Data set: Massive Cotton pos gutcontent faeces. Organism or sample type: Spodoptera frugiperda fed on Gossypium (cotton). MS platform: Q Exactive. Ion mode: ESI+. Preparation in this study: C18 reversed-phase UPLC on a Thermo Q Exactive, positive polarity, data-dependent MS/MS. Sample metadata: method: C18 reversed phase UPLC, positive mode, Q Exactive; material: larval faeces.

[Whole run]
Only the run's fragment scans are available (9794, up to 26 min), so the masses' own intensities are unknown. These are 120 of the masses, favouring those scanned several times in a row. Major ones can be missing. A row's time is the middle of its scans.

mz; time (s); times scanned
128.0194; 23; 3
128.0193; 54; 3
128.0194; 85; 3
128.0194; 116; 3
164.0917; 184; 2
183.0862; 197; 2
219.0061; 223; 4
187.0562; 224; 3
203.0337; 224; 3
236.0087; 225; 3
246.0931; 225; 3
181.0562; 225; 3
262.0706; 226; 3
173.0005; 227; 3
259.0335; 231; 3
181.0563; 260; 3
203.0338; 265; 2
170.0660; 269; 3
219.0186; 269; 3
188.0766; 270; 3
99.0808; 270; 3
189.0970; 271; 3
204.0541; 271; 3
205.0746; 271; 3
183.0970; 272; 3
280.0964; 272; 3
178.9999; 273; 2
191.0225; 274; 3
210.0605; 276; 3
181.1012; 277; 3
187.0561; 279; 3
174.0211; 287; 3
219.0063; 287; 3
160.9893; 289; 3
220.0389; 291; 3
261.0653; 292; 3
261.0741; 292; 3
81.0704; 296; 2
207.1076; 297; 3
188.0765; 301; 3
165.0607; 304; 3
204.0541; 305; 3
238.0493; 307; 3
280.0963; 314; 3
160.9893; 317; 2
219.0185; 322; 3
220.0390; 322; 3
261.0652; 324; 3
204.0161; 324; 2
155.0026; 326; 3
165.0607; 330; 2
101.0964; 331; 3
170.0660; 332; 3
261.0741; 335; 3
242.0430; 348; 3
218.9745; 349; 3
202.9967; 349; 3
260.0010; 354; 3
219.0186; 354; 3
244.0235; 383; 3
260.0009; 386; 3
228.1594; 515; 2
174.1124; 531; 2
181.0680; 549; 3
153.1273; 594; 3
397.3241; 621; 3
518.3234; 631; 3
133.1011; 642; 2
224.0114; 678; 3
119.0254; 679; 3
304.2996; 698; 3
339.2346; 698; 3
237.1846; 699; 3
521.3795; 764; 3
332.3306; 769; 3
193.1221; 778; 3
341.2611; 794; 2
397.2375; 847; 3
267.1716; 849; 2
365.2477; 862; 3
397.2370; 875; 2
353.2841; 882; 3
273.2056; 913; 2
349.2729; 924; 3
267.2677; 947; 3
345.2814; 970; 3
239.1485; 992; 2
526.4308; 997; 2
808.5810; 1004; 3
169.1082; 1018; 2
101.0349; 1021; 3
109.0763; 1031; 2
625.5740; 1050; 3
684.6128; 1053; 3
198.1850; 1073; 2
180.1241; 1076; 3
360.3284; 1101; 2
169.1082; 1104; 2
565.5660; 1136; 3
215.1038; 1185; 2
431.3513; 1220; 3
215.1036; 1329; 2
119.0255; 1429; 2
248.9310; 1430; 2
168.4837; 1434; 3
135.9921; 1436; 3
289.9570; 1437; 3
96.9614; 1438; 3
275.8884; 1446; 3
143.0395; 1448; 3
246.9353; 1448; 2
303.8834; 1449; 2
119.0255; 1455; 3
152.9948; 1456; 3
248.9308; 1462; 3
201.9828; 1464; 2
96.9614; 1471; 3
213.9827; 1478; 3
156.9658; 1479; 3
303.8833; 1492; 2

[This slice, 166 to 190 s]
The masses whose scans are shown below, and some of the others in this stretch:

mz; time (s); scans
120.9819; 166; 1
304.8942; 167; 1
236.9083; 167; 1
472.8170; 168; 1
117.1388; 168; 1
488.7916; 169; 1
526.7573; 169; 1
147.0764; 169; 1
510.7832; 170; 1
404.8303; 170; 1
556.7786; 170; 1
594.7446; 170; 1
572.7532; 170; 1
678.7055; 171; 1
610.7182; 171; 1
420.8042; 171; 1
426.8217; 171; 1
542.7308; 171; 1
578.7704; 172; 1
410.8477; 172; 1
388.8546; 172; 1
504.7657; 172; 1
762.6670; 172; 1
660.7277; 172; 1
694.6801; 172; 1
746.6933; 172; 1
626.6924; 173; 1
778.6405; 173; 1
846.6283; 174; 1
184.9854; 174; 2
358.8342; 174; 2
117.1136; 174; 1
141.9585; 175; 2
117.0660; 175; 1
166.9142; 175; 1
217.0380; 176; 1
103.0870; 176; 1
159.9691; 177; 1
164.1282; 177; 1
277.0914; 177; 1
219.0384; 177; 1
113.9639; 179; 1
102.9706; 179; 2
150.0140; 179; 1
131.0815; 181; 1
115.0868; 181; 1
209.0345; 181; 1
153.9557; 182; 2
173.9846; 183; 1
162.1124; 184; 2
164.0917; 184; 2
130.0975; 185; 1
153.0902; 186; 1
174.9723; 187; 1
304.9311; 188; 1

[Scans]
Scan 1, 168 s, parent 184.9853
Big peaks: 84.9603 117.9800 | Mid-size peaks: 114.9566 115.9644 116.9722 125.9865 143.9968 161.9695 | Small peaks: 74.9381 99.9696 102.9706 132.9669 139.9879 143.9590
Likely inorganic or metal-containing ion. Confidence 0.80.

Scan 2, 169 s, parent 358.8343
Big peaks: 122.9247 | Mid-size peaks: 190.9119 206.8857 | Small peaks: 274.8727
Likely inorganic or metal-containing ion. Confidence 0.80.

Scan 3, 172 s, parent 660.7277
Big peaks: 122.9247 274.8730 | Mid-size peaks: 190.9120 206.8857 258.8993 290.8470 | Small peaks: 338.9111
Likely inorganic or metal-containing ion. Confidence 0.65.

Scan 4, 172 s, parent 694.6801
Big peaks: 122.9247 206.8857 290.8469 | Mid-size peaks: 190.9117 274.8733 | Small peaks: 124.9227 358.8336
Likely inorganic or metal-containing ion. Confidence 0.80.

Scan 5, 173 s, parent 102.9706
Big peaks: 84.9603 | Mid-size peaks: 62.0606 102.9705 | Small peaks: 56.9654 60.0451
Likely inorganic or metal-containing ion. Confidence 0.80.

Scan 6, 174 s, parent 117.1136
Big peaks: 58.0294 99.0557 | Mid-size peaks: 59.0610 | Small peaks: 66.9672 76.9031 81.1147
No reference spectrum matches. Formula: undetermined. Low-mass fragments fit 59.0610 C2H7N2+.

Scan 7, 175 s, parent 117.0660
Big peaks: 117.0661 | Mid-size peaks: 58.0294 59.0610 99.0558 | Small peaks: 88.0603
C4H9N2O2+; most likely C4H8N2O2 as [M+H]+. No structure assigned. Confidence 0.93.
Fragment ions: 117.0661 precursor | 99.0558 C4H7N2O+ (loss of H2O) | 59.0610 C2H7N2+ (loss of C2H2O2) | 58.0294 C2H4NO+ (loss of C2H5NO)
Chance of each structure for C4H8N2O2 [M+H]+: N,N'-Dimethyloxamide, CNC(=O)C(=O)NC, p=0.10 | 4-hydroxy-1,3-dimethyl-1,3-diazetidin-2-one, CN1C(=O)N(C)C1O, p=0.03 | other, p=0.87

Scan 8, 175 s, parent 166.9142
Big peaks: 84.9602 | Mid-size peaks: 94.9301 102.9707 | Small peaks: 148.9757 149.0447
Likely inorganic or metal-containing ion. Confidence 0.80.

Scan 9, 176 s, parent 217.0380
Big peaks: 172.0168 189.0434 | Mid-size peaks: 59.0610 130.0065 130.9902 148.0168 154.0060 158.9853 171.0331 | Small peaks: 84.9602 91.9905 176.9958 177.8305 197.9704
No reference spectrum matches. Formula candidates: C9H10KN2O2+ 0.30; C8H10ClN2O3+ 0.16. Precursor loses CO to 189.0434, CH3NO to 172.0168, CH2O2 to 171.0331. Low-mass fragments fit 59.0610 C2H7N2+.

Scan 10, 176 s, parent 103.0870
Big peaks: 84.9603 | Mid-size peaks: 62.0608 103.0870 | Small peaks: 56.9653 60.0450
Best ion formula, uncertain: C4H11N2O+. Much of the strong signal is not assigned to this ion.

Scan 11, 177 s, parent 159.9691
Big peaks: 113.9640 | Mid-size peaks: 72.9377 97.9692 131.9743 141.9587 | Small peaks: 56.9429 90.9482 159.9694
Likely inorganic or metal-containing ion. Confidence 0.80.

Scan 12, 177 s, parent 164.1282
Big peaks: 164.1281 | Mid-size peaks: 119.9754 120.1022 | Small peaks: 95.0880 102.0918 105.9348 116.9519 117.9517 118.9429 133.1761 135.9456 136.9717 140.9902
Ion formula C7H18NO3+; adduct and structure open. This scan alone may not settle the call.

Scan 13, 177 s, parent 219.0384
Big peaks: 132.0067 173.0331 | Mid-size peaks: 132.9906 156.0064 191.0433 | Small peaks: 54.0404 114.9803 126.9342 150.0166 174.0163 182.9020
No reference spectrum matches. Formula candidates: C3H12N2O7P+ 0.13. Precursor loses CO to 191.0433, CH2O2 to 173.0331.

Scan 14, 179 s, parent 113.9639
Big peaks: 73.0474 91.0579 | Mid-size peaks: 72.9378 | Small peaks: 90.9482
Likely iron adduct ion: FeC2H4NO+. This scan alone may not settle the call. Confidence 0.95.

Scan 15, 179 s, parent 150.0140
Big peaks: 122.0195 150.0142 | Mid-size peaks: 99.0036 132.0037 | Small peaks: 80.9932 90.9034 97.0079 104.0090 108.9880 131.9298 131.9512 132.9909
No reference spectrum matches. Formula: undetermined. Precursor loses H2O to 132.0037, CO to 122.0195, CH2O2 to 104.0090.

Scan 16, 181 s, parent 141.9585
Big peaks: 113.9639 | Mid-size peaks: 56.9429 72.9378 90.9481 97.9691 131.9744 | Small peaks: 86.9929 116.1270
Likely inorganic or metal-containing ion. Confidence 0.80.

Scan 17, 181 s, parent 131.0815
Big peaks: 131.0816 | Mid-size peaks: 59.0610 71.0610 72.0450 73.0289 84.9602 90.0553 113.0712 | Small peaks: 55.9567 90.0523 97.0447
Ion formula C5H11N2O2+; adduct and structure open. Confidence 1.00.
Fragment ions: 131.0816 precursor | 113.0712 C5H9N2O+ (loss of H2O) | 90.0553 C3H8NO2+ (loss of C2H3N) | 73.0289 C3H5O2+ (loss of C2H6N2) | 72.0450 C3H6NO+ (loss of C2H5NO) | 71.0610 C3H7N2+ (loss of C2H4O2) | 59.0610 C2H7N2+ (loss of C3H4O2)

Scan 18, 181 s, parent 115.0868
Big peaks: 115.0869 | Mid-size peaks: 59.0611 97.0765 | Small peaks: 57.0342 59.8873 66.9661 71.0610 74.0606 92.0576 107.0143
Ion formula C5H11N2O+; adduct and structure open. Confidence 0.99.
Fragment ions: 115.0869 precursor | 97.0765 C5H9N2+ (loss of H2O) | 74.0606 C3H8NO+ (loss of C2H3N) | 71.0610 C3H7N2+ (loss of C2H4O) | 59.0611 C2H7N2+ (loss of C3H4O) | 57.0342 C3H5O+ (loss of C2H6N2)
Chance of each structure for C5H10N2O [M+H]+: 2-methyl-1,4,5,6-tetrahydropyrimidin-6-ol, CC1=NCCC(O)N1, p=0.23 | other, p=0.77

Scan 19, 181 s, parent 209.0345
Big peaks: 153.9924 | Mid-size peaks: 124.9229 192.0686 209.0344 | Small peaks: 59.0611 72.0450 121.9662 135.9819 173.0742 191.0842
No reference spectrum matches. Formula: undetermined. Low-mass fragments fit 72.0450 C3H6NO+, 59.0611 C2H7N2+.

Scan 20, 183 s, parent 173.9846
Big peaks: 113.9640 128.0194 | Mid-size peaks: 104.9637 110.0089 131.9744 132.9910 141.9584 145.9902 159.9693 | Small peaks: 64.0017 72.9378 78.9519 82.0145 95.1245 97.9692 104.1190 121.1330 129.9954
Likely inorganic or metal-containing ion. Confidence 0.80.

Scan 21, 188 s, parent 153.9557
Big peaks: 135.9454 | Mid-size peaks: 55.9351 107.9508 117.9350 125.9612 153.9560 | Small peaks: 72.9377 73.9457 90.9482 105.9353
Likely inorganic or metal-containing ion. Confidence 0.80.

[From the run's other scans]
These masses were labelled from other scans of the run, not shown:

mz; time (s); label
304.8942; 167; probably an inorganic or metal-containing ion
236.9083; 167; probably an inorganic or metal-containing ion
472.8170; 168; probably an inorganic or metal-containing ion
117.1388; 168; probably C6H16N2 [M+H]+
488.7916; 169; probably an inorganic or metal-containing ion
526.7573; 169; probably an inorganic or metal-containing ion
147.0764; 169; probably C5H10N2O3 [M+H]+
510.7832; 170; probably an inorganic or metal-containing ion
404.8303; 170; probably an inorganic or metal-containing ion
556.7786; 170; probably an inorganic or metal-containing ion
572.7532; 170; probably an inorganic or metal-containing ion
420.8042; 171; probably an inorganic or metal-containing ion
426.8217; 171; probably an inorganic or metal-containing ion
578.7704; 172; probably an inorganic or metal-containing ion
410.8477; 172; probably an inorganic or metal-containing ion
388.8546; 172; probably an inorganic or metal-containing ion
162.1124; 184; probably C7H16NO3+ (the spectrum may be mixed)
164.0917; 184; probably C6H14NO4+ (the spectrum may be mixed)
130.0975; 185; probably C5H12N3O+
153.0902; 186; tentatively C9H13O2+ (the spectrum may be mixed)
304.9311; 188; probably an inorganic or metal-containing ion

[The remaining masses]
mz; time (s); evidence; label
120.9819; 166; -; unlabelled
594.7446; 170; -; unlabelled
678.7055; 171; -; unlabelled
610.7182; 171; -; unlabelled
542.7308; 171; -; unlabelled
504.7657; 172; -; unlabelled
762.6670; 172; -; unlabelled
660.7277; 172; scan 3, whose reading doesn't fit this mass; unlabelled
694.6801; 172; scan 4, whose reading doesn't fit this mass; unlabelled
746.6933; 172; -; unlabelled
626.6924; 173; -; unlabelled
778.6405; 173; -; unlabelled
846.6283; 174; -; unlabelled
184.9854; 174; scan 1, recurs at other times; probably an inorganic or metal-containing ion (perhaps background, or a peak's tail)
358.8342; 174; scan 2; probably an inorganic or metal-containing ion
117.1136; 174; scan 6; unlabelled
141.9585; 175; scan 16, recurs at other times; probably an inorganic or metal-containing ion (perhaps background, or a peak's tail)
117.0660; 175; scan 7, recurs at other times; probably C4H8N2O2 [M+H]+ (perhaps background, or a peak's tail)
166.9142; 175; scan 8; probably an inorganic or metal-containing ion
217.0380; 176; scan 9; unlabelled
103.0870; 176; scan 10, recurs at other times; tentatively C4H11N2O+ (the spectrum may be mixed) (perhaps background, or a peak's tail)
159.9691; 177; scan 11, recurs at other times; probably an inorganic or metal-containing ion (perhaps background, or a peak's tail)
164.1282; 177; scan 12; probably C7H18NO3+
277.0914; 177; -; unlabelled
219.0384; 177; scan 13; unlabelled
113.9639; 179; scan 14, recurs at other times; probably an iron adduct ion (perhaps background, or a peak's tail)
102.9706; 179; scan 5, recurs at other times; probably an inorganic or metal-containing ion (perhaps background, or a peak's tail)
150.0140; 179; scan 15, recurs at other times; unlabelled (perhaps background, or a peak's tail)
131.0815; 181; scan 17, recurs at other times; C5H11N2O2+ (perhaps background, or a peak's tail)
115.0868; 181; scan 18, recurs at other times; C5H11N2O+ (perhaps background, or a peak's tail)
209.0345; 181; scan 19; unlabelled
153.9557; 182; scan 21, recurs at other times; probably an inorganic or metal-containing ion (perhaps background, or a peak's tail)
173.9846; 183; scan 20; probably an inorganic or metal-containing ion
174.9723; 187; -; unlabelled